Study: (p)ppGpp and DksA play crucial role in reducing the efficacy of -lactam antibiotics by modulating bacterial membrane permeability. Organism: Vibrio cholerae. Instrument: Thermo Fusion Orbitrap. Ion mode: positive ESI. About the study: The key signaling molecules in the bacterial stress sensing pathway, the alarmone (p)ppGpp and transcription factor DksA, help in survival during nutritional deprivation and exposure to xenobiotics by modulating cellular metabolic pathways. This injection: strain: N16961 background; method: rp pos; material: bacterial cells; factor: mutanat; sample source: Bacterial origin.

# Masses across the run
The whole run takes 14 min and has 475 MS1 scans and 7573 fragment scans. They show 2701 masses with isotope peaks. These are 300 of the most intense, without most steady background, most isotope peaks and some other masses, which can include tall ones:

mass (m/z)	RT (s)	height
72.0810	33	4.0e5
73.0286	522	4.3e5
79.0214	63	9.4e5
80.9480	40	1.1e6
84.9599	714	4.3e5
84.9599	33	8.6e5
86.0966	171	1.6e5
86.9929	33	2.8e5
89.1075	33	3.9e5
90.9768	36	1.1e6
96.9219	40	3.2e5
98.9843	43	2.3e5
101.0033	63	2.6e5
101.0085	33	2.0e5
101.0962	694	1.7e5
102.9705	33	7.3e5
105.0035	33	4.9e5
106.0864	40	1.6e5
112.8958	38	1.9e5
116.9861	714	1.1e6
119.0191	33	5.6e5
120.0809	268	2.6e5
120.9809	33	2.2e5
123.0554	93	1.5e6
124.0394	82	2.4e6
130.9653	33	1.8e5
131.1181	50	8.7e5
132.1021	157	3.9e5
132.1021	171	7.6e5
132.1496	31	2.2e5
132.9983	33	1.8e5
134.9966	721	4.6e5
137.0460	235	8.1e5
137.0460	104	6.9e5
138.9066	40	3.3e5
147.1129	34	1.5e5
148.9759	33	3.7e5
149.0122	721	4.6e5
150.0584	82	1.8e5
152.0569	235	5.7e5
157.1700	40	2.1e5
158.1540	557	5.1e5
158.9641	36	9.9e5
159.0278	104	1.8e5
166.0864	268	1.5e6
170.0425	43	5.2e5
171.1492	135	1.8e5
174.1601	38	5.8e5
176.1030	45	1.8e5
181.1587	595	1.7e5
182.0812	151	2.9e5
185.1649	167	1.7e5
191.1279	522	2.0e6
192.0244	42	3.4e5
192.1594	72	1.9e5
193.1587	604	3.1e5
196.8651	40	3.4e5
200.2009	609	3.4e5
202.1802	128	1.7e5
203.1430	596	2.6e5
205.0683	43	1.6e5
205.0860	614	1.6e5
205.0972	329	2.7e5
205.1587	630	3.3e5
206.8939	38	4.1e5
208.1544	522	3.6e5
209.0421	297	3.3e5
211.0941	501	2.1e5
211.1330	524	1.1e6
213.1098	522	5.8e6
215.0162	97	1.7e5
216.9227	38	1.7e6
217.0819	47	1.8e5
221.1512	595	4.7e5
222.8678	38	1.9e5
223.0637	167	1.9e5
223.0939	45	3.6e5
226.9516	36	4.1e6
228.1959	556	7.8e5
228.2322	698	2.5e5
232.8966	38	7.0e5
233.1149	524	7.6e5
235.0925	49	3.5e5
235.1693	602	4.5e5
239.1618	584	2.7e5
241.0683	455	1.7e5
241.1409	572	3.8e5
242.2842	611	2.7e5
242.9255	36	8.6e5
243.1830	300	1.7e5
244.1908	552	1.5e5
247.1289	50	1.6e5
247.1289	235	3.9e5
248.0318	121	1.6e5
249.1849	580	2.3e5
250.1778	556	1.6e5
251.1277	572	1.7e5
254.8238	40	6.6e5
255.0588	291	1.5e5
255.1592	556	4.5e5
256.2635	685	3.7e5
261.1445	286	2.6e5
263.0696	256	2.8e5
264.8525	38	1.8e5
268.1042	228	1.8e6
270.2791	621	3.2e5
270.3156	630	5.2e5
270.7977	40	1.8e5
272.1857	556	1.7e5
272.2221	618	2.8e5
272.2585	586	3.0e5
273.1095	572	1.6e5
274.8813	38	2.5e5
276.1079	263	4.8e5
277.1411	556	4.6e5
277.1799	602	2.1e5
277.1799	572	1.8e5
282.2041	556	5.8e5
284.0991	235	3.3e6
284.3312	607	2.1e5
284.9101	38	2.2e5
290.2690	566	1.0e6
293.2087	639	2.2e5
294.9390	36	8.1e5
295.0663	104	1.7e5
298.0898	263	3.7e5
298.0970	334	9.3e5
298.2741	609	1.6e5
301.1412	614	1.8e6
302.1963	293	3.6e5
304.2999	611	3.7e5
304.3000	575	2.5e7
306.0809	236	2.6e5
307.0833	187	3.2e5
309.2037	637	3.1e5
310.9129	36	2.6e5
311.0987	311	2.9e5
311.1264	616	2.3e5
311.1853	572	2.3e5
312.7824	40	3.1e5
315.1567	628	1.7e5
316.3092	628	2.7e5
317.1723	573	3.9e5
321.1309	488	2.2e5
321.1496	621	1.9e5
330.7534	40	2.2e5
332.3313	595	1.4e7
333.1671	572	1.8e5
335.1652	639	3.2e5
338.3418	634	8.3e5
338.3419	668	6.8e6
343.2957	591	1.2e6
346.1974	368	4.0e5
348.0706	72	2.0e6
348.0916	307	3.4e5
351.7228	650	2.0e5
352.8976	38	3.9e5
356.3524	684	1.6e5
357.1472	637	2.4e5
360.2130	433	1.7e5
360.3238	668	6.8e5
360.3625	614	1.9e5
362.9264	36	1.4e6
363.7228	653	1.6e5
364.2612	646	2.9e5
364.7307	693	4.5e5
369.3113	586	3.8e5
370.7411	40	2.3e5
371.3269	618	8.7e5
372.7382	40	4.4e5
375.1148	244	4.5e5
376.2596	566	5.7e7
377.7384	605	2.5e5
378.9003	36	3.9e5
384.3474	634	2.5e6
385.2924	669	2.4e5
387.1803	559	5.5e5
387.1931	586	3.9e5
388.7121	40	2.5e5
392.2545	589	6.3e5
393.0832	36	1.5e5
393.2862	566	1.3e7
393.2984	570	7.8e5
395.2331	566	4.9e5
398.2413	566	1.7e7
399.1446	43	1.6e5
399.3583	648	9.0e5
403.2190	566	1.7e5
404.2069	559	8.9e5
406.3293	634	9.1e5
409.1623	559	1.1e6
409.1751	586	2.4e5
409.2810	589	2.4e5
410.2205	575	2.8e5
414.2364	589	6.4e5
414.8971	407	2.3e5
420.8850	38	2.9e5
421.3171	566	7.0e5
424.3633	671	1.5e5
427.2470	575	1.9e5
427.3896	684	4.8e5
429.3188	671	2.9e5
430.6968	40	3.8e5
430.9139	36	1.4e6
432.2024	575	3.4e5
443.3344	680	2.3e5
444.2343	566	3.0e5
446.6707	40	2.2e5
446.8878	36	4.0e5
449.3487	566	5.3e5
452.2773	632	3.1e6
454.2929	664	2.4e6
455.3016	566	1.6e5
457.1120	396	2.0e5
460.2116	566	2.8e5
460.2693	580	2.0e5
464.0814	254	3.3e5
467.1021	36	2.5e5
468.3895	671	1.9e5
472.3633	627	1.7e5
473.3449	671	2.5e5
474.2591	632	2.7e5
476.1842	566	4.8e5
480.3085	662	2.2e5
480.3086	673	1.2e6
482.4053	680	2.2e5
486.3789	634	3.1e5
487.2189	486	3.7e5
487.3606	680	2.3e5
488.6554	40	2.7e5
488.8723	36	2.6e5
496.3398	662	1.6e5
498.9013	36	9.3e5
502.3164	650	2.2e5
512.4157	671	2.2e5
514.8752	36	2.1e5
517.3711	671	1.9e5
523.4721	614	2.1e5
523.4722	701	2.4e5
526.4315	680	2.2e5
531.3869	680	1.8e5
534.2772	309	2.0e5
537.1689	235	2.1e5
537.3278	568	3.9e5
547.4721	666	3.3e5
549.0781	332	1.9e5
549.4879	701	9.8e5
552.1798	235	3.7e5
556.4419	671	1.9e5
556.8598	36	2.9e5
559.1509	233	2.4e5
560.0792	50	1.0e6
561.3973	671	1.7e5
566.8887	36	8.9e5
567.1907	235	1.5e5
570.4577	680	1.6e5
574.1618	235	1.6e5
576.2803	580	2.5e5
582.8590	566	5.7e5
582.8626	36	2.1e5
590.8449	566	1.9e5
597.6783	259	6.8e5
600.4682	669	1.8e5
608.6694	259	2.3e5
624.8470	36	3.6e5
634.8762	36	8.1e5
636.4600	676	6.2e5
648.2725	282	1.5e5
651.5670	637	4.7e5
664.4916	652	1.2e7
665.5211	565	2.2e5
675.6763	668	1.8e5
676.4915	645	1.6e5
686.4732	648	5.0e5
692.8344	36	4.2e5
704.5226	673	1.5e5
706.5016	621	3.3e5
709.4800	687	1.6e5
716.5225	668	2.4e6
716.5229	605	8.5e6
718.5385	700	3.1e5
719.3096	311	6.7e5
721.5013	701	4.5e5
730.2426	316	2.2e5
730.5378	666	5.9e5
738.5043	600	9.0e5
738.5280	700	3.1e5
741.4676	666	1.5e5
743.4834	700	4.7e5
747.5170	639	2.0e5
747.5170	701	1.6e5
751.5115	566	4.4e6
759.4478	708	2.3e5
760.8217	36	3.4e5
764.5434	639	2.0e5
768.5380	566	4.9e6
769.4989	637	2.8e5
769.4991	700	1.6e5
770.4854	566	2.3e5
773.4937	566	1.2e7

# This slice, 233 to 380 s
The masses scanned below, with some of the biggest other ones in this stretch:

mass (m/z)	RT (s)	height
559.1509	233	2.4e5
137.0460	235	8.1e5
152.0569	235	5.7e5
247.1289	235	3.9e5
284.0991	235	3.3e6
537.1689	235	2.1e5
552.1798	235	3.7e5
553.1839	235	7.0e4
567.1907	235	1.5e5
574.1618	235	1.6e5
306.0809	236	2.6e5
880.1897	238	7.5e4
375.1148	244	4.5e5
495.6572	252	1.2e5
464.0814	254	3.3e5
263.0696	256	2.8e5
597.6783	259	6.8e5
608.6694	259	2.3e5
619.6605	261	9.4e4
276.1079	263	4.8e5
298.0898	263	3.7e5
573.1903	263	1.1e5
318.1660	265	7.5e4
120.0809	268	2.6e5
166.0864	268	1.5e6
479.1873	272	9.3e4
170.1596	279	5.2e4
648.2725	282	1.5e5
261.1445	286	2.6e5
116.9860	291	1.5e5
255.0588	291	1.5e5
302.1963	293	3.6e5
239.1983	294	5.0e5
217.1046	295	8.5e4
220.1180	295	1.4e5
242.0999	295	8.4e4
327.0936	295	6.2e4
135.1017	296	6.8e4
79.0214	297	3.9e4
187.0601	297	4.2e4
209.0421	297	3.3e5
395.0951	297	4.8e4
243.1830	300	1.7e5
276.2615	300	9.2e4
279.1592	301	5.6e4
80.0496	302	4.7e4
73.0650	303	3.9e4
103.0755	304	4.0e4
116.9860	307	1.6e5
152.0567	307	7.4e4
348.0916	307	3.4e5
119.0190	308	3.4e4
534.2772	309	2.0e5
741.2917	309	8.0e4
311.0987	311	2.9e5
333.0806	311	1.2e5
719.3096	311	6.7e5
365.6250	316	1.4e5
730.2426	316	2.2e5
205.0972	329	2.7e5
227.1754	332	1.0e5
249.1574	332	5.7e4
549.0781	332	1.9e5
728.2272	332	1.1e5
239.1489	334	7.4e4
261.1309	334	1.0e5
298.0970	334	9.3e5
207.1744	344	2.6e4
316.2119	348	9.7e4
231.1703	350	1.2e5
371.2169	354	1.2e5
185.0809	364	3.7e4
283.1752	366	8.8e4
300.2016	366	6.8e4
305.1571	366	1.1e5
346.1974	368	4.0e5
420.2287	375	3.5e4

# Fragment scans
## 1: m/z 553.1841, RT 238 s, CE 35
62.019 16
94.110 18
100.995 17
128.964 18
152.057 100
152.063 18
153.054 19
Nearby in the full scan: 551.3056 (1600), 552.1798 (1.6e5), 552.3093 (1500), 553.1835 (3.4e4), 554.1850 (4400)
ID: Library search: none. No formula scored well.

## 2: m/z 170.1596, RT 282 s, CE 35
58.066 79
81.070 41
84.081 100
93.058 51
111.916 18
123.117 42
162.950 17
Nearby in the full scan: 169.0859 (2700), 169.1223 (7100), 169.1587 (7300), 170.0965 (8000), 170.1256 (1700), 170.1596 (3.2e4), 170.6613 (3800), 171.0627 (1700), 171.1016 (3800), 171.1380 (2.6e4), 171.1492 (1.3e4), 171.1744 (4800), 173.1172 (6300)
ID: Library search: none. No formula scored well.

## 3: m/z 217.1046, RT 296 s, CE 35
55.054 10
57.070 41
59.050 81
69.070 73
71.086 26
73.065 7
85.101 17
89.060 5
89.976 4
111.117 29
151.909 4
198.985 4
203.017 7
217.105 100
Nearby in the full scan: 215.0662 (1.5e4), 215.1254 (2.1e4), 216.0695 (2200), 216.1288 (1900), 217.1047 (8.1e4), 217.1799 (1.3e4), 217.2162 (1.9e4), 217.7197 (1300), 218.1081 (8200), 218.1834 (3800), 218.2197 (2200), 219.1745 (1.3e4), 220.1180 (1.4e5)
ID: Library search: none. Tentative formulas, best first: C8H18NaO5+ 0.66. Top candidate: [M+Na]+ of C8H18O5. Under C8H18NaO5+: assigned ions: 89.060 C4H9O2+, 85.101 C6H13+, 73.065 C4H9O+, 71.086 C5H11+, 69.070 C5H9+, 59.050 C3H7O+, 57.070 C4H9+, 55.054 C4H7+.

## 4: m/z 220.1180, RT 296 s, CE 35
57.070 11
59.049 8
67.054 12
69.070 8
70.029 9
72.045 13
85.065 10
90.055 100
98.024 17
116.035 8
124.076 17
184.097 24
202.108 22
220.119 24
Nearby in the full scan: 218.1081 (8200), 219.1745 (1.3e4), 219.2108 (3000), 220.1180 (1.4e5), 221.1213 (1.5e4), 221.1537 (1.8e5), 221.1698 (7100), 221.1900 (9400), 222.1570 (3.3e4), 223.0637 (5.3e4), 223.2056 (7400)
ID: Level 2: pantothenic acid | C9H17NO5 | [M+H]+ | CC(C)(CO)C(O)C(=O)NCCC(=O)O. (Organic oxygen compounds > Organooxygen compounds).
Assigned peaks: 57.070 C4H9+ loss of C5H9NO5 | 59.049 C3H7O+ loss of C6H11NO4 | 67.054 C5H7+ loss of C4H11NO5 | 69.070 C5H9+ loss of C4H9NO5 | 70.029 C3H4NO+ loss of C6H14O4 | 72.045 C3H6NO+ loss of C6H12O4 | 85.065 C5H9O+ loss of C4H9NO4 | 90.055 C3H8NO2+ loss of C6H10O3 | 98.024 C4H4NO2+ | 116.035 C4H6NO3+ loss of C5H12O2 | 124.076 C7H10NO+ | 184.097 C9H14NO3+ loss of 2 H2O | 202.108 C9H16NO4+ loss of H2O | 220.119 precursor

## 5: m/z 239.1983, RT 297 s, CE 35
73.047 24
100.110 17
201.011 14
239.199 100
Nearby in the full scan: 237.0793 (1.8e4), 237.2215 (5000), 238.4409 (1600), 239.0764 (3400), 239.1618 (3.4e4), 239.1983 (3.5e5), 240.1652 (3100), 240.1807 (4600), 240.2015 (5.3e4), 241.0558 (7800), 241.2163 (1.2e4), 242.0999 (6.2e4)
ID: Likely siloxane background ion. A better scan would help confirm this. Confidence 0.93.

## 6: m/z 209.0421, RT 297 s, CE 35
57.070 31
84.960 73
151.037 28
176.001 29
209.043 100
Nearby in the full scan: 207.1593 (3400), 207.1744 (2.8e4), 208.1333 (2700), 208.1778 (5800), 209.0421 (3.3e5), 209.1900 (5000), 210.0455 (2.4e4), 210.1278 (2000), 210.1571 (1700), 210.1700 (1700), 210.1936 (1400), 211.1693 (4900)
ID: Tentative composition C8H10NaO5+.

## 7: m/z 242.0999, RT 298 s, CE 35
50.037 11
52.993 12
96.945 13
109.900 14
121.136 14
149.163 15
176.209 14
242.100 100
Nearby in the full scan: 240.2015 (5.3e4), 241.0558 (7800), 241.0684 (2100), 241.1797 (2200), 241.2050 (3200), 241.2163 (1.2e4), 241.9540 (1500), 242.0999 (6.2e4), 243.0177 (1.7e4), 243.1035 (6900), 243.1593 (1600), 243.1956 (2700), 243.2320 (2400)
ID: Comes out with scan 4, and together they fit one molecule, C9H17NO5, as [M+H]+ there and [M+Na]+ here. So this ion is probably C9H17NNaO5+.

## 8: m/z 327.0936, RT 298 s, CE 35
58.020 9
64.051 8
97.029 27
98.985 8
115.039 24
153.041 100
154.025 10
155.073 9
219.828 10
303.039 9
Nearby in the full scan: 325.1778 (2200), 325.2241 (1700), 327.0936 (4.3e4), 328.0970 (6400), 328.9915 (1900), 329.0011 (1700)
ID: Likely formula C12H14N4O7 ([M+H]+, ion C12H15N4O7+). Confidence 0.87. Class: Purine nucleosides.
Chance of each structure for C12H14N4O7 [M+H]+: CC(=O)OCC1OC(n2cnc3c(=O)[nH]c(=O)[nH]c32)C(O)C1O (0.44) | other (0.56)
Assigned peaks: 97.029 C5H5O2+ | 115.039 C5H7O3+ | 153.041 C5H5N4O2+ loss of C7H10O5 | 154.025 C5H4N3O3+ loss of C7H11NO4

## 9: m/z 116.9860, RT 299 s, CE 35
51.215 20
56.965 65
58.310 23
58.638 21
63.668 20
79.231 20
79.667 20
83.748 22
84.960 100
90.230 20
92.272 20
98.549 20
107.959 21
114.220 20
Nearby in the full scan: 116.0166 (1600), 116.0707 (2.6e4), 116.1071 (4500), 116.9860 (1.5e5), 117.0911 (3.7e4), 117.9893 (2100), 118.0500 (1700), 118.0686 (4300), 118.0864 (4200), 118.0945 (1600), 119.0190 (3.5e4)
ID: Likely inorganic or metal-containing ion. A better scan would help confirm this. Confidence 0.78.

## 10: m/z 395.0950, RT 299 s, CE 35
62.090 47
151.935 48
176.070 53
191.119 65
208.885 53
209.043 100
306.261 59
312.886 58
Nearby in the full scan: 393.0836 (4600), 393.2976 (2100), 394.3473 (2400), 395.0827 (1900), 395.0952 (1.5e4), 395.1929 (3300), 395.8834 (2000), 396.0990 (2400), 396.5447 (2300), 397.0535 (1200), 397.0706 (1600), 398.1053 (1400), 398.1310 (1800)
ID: Comes out with scan 6, and the two masses fit one molecule, C8H10O5, as [M+Na]+ there and [2M+Na]+ here. The ion is then C16H20NaO10+.

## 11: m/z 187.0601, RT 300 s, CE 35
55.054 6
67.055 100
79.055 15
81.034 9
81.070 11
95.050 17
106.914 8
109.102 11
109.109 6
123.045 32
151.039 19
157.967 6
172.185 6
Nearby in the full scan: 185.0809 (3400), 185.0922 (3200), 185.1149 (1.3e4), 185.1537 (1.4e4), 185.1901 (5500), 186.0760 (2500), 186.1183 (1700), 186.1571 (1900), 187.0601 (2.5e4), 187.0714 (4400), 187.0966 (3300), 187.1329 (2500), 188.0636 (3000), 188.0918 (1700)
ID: Comes out with scan 6, and the two masses fit one molecule, C8H10O5, as [M+Na]+ there and [M+H]+ here. The ion is then C8H11O5+.
Chance of each structure for C8H10O5 [M+H]+: Endothall, O=C(O)C1C2CCC(O2)C1C(=O)O (0.35) | 2-hydroxy-3-(2-methylidenecyclopropyl)butanedioic acid, C=C1CC1C(C(=O)O)C(O)C(=O)O (0.05) | 3-(2-hydroxy-4-methyl-5-oxo-2H-furan-3-yl)propanoic acid, CC1=C(CCC(=O)O)C(O)OC1=O (0.04) | other (0.56)
Assigned peaks: 55.054 C4H7+ loss of C4H4O5 | 67.055 C5H7+ loss of C3H4O5 | 79.055 C6H7+ loss of C2H4O5 | 81.034 C5H5O+ loss of C3H6O4 | 81.070 C6H9+ loss of C2H2O5 | 95.050 C6H7O+ loss of C2H4O4 | 123.045 C7H7O2+ loss of CH2O2 + H2O | 151.039 C8H7O3+ loss of 2 H2O

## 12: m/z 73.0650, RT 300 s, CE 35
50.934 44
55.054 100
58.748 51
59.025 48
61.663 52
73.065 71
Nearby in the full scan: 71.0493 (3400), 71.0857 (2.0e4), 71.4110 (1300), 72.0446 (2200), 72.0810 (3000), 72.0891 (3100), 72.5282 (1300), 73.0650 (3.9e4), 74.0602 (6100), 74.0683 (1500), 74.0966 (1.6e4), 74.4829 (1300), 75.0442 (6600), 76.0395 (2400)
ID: Ion formula C4H9O+; adduct and structure open.

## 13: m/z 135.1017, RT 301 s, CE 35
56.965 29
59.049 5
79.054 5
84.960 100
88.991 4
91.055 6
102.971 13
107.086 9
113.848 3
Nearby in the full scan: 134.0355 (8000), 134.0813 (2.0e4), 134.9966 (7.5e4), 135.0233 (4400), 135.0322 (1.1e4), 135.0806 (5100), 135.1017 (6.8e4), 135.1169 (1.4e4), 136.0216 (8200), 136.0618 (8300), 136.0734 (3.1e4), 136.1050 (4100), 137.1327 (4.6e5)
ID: Tentative composition C6H15O3+. Some main peaks are unassigned, so the spectrum may be mixed. The spectrum may be mixed.

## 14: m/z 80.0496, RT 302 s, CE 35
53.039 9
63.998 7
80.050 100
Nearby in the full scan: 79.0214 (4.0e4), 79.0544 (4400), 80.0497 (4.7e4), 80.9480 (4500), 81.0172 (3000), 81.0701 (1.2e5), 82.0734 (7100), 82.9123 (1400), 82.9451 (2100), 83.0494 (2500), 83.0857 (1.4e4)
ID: Tentative composition C5H6N+. Confidence 0.87.
Assigned peaks: 53.039 C4H5+ loss of HCN | 80.050 precursor

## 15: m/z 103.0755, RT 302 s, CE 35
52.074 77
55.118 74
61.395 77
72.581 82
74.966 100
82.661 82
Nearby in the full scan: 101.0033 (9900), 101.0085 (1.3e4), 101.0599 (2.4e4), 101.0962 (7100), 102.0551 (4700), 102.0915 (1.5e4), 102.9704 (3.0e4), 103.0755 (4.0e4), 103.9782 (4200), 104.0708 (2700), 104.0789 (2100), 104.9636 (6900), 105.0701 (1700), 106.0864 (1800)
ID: Tentative composition C5H11O2+. A better scan would help confirm this. Some main peaks are unassigned, so the spectrum may be mixed.

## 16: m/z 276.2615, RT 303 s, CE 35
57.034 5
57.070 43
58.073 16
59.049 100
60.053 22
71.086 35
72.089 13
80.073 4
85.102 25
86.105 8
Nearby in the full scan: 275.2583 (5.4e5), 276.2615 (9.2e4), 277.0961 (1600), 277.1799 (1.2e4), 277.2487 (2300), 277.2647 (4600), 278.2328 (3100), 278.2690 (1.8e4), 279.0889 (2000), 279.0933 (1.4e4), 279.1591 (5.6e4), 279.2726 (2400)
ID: Likely formula C16H34O3 ([M+H]+, ion C16H35O3+). The selected precursor is its M+1 isotope peak. Confidence 0.92.

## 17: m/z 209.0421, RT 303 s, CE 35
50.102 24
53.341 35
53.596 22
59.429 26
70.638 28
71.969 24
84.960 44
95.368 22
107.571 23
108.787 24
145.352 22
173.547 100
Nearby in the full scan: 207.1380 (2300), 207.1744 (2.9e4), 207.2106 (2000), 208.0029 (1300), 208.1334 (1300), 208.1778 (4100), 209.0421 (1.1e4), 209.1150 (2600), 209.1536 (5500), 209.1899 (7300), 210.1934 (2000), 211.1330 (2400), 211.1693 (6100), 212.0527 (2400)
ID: Appears at about the same time as scan 11, and the two masses fit one molecule, C8H10O5, as [M+H]+ there and [M+Na]+ here. Without that clue: Likely inorganic or metal-containing ion. A better scan would help confirm this. Confidence 0.78. The spectrum may be mixed.

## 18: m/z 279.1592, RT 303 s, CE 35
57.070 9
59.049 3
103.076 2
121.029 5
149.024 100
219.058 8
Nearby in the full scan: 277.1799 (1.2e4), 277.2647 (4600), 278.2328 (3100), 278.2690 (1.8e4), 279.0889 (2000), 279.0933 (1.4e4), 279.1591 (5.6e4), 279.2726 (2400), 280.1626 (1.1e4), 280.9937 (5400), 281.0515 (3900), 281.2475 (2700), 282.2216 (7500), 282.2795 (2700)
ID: [M+H]+ of C16H22O4; probably Dibutyl phthalate, CCCCOC(=O)c1ccccc1C(=O)OCCCC or a near isomer. Confidence 0.82. Class: Benzene and substituted derivatives.
Assigned peaks: 57.070 C4H9+ | 121.029 C7H5O2+ loss of C9H18O2 | 149.024 C8H5O3+ loss of C8H18O

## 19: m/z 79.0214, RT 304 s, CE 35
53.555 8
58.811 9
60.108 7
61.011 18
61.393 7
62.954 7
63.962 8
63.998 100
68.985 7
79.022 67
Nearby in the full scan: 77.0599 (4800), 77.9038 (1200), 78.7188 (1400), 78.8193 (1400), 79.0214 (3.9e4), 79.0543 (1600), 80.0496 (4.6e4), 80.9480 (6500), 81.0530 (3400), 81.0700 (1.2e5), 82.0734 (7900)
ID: [M+H]+ of C2H6OS; probably Dimethyl sulfoxide, C[S+](C)[O-] or a near isomer. Confidence 0.84. Class: Sulfoxides.
Chance of each structure for C2H6OS [M+H]+: Dimethyl sulfoxide, C[S+](C)[O-] (0.39) | 2-Mercaptoethanol, OCCS (0.11) | 1-sulfanylethanol, CC(O)S (0.04) | other (0.46)
Assigned peaks: 61.011 C2H5S+ loss of H2O | 79.022 precursor

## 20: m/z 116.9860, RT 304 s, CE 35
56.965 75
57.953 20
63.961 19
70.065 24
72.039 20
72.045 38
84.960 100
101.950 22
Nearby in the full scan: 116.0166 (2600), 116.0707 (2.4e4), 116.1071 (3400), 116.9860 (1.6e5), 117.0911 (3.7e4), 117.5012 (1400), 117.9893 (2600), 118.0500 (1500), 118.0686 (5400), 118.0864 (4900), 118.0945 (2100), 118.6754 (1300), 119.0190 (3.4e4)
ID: Likely inorganic or metal-containing ion. A better scan would help confirm this. Confidence 0.78.

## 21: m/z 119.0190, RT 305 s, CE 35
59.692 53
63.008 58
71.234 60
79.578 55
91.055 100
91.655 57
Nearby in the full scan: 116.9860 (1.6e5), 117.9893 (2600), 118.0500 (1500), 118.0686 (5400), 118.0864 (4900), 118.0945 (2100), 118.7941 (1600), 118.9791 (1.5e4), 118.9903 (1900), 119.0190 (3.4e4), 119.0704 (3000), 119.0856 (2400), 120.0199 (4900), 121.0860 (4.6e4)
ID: Likely magnesium adduct ion: MgC2H7O4+. A better scan would help confirm this. Confidence 0.73.

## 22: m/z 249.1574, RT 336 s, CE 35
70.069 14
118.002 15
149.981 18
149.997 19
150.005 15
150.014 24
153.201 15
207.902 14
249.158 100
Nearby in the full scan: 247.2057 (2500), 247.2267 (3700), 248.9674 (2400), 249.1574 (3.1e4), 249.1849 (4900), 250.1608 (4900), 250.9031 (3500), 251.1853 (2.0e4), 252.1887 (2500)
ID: Ion formula C12H22N2NaO2+; adduct and structure open. Another ion of the same compound would help confirm this. Some main peaks are unassigned, so the spectrum may be mixed.

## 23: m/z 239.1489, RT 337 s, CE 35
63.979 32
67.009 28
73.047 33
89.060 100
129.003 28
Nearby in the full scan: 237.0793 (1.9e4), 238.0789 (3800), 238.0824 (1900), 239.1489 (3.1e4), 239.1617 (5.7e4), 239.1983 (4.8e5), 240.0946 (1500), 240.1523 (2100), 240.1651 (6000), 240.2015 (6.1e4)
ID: Likely pentaethylene glycol, OCCOCCOCCOCCOCCO (C10H22O6, [M+H]+). Confidence 0.84. Class: Organooxygen compounds. A better scan would help confirm this. The spectrum may be mixed.
Chance of each structure for C10H22O6 [M+H]+: pentaethylene glycol, OCCOCCOCCOCCOCCO (0.84) | other (0.16)
Assigned peaks: 89.060 C4H9O2+ loss of C6H14O4

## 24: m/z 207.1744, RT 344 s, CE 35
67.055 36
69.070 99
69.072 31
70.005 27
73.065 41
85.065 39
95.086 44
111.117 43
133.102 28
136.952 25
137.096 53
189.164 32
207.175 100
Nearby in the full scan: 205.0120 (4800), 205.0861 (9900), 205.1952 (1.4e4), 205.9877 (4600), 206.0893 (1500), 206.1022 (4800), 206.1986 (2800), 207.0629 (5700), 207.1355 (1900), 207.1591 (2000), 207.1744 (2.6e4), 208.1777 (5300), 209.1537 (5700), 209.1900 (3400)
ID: Ion formula C14H23O+; adduct and structure open. Confidence 1.00.
Assigned peaks: 67.055 C5H7+ loss of C9H16O | 69.070 C5H9+ loss of C9H14O | 73.065 C4H9O+ loss of C10H14 | 85.065 C5H9O+ loss of C9H14 | 95.086 C7H11+ loss of C7H12O | 111.117 C8H15+ loss of C6H8O | 133.102 C10H13+ loss of C4H10O | 137.096 C9H13O+ loss of C5H10 | 189.164 C14H21+ loss of H2O | 207.175 precursor

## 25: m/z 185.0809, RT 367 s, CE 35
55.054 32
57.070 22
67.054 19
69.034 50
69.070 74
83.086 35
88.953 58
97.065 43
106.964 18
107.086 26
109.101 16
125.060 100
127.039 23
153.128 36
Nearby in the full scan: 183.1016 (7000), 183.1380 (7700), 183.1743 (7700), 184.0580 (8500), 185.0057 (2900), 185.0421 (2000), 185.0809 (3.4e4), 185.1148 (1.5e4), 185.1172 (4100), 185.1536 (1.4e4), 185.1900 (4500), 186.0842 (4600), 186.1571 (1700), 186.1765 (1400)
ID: Ion formula C9H13O4+; adduct and structure open. Confidence 1.00.
Assigned peaks: 55.054 C4H7+ loss of C5H6O4 | 57.070 C4H9+ loss of C5H4O4 | 67.054 C5H7+ loss of C4H6O4 | 69.034 C4H5O+ loss of C5H8O3 | 69.070 C5H9+ loss of C4H4O4 | 83.086 C6H11+ loss of C3H2O4 | 97.065 C6H9O+ loss of C3H4O3 | 107.086 C8H11+ loss of CH2O4 | 125.060 C7H9O2+ loss of C2H4O2 | 127.039 C6H7O3+ loss of C3H6O

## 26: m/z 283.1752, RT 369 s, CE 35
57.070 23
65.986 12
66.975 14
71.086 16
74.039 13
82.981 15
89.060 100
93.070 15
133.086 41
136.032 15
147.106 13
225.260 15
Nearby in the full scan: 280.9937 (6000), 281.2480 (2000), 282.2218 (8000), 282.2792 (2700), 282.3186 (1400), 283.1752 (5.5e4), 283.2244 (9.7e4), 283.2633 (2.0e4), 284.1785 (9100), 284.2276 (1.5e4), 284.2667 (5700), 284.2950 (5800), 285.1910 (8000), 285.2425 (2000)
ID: [M+H]+ of C12H26O7; a weak lead is Hexaethylene glycol, OCCOCCOCCOCCOCCOCCO or something close to it. Confidence 0.55. Class: Organooxygen compounds. The spectrum may be mixed.
Chance of each structure for C12H26O7 [M+H]+: Hexaethylene glycol, OCCOCCOCCOCCOCCOCCO (0.33) | other (0.67)
Assigned peaks: 57.070 C4H9+ | 71.086 C5H11+ | 89.060 C4H9O2+ loss of C8H18O5 | 93.070 C7H9+ | 133.086 C6H13O3+ loss of C6H14O4

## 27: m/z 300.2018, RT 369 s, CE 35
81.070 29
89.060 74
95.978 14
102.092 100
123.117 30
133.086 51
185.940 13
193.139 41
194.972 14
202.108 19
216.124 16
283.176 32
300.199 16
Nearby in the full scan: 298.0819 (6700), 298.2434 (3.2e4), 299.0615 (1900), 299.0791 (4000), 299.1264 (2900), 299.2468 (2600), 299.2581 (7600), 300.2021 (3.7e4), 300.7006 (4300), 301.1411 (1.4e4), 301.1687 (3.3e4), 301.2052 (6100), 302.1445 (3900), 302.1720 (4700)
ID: Elutes with scan 26, and together they fit one molecule, C12H26O7, as [M+H]+ there and [M+NH4]+ here. That would make the ion C12H30NO7+.
Assigned peaks: 81.070 C6H9+ | 89.060 C4H9O2+ | 123.117 C9H15+ | 133.086 C6H13O3+ | 202.108 C9H16NO4+ | 216.124 C10H18NO4+ | 283.176 C12H27O7+ loss of NH3

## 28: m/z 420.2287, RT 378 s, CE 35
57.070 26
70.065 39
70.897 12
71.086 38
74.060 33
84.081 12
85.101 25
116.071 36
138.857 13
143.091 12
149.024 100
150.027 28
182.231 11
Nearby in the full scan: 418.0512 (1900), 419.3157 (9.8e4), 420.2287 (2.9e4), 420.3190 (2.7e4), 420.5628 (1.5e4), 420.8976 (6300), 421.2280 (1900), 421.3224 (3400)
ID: Likely multiply charged ion. Another ion of the same compound would help confirm this. Confidence 0.90. The spectrum may be mixed.

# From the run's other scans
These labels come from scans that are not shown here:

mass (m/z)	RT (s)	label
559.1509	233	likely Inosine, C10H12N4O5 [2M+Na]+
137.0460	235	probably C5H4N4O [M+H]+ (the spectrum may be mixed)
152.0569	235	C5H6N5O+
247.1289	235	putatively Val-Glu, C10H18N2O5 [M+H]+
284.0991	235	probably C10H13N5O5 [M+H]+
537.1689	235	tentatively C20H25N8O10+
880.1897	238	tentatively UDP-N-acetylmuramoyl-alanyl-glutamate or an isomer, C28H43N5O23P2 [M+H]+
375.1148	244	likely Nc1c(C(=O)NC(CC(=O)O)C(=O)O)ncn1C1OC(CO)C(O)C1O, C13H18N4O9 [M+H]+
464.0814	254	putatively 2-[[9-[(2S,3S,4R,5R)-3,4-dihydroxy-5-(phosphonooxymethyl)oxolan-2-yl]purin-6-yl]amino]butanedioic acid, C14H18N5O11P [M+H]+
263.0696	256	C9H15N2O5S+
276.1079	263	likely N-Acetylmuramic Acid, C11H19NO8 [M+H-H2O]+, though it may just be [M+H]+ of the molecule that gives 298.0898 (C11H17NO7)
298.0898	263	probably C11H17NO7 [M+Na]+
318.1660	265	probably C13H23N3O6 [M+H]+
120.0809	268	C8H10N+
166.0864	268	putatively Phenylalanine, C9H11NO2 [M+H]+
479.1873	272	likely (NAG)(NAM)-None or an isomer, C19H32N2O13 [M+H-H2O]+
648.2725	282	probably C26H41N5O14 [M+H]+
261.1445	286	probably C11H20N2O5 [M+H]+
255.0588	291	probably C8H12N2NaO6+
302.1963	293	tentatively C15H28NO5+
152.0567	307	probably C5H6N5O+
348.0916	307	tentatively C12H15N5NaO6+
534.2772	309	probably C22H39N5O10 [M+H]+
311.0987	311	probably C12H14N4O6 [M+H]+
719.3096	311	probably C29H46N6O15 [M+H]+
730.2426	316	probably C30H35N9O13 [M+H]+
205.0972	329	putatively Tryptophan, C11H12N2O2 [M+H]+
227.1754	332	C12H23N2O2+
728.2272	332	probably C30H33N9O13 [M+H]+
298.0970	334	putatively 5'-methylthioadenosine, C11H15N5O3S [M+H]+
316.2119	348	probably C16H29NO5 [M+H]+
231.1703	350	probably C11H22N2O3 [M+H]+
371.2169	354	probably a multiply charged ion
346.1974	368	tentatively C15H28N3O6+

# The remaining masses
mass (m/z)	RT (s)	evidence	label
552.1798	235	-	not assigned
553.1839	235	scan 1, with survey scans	probably an isotope peak of 552.1798
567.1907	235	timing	probably [2M+H]+ of the molecule that gives 284.0991 (C10H13N5O5)
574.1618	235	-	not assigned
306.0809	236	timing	probably [M+Na]+ of the molecule that gives 284.0991 (C10H13N5O5)
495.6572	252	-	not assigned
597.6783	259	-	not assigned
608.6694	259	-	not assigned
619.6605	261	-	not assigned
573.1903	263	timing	probably [2M+Na]+ of the molecule that gives 298.0898 (C11H17NO7)
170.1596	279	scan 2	not assigned
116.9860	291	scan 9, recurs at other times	probably an inorganic or metal-containing ion (perhaps background, or a peak's tail)
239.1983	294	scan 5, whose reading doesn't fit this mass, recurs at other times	not assigned (perhaps background, or a peak's tail)
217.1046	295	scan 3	not assigned
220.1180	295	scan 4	putatively pantothenic acid, C9H17NO5 [M+H]+
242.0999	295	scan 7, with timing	probably [M+Na]+ of the molecule that gives 220.1180 (putatively pantothenic acid)
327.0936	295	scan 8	probably C12H14N4O7 [M+H]+
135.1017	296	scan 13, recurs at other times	tentatively C6H15O3+ (the spectrum may be mixed) (perhaps background, or a peak's tail)
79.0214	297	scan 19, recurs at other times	likely Dimethyl sulfoxide or an isomer, C2H6OS [M+H]+, usually a lab contaminant (perhaps background, or a peak's tail)
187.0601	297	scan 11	probably C8H10O5 [M+H]+
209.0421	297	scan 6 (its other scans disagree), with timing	probably [M+Na]+ of the molecule that gives 187.0601 (C8H10O5)
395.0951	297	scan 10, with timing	probably [2M+Na]+ of the molecule that gives 187.0601 (C8H10O5)
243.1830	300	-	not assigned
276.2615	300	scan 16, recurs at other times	perhaps an isotope peak of C16H35O3+ (perhaps background, or a peak's tail)
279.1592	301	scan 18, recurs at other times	likely Dibutyl phthalate or an isomer, C16H22O4 [M+H]+, usually a lab contaminant (perhaps background, or a peak's tail)
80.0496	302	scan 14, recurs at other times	tentatively C5H6N+ (perhaps background, or a peak's tail)
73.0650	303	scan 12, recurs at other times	probably C4H9O+ (perhaps background, or a peak's tail)
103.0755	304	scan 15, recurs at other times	tentatively C5H11O2+ (the spectrum may be mixed) (perhaps background, or a peak's tail)
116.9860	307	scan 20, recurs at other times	probably an inorganic or metal-containing ion (perhaps background, or a peak's tail)
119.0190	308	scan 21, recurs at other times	probably a magnesium adduct ion (perhaps background, or a peak's tail)
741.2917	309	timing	probably [M+Na]+ of the molecule that gives 719.3096 (C29H46N6O15)
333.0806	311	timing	probably [M+Na]+ of the molecule that gives 311.0987 (C12H14N4O6)
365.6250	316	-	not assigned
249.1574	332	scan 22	probably C12H22N2NaO2+ (the spectrum may be mixed)
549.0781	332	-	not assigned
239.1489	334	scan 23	likely pentaethylene glycol, C10H22O6 [M+H]+ (the spectrum may be mixed), usually a lab contaminant
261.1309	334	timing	probably [M+Na]+ of the molecule that gives 239.1489 (likely pentaethylene glycol), usually a lab contaminant
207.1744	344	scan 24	C14H23O+
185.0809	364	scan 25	C9H13O4+
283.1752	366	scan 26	tentatively Hexaethylene glycol or an isomer, C12H26O7 [M+H]+ (the spectrum may be mixed), usually a lab contaminant
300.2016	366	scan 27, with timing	probably [M+NH4]+ of the molecule that gives 283.1752 (tentatively Hexaethylene glycol or an isomer), usually a lab contaminant
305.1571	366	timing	probably [M+Na]+ of the molecule that gives 283.1752 (tentatively Hexaethylene glycol or an isomer), usually a lab contaminant
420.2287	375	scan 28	probably a multiply charged ion

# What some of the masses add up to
- At 235 s, 3 masses probably come from one molecule, C10H13N5O5: 284.0991 [M+H]+, 306.0809 [M+Na]+ and 567.1907 [2M+H]+.
- At 263 s, 2 masses probably come from one molecule, C11H17NO7: 298.0898 [M+Na]+ and 573.1903 [2M+Na]+.
- At 295 s, 2 masses probably come from one molecule, putatively pantothenic acid (C9H17NO5): 220.1180 [M+H]+ and 242.0999 [M+Na]+.
- At 297 s, 3 masses probably come from one molecule, C8H10O5: 187.0601 [M+H]+, 209.0421 [M+Na]+ and 395.0951 [2M+Na]+.
- At 311 s, 2 masses probably come from one molecule, C29H46N6O15: 719.3096 [M+H]+ and 741.2917 [M+Na]+.
- At 311 s, 2 masses probably come from one molecule, C12H14N4O6: 311.0987 [M+H]+ and 333.0806 [M+Na]+.
- At 334 s, 2 masses probably come from one molecule, likely pentaethylene glycol (C10H22O6), usually a lab contaminant: 239.1489 [M+H]+ and 261.1309 [M+Na]+.
- At 366 s, 3 masses probably come from one molecule, tentatively Hexaethylene glycol or an isomer (C12H26O7), usually a lab contaminant: 283.1752 [M+H]+, 305.1571 [M+Na]+ and 300.2016 [M+NH4]+.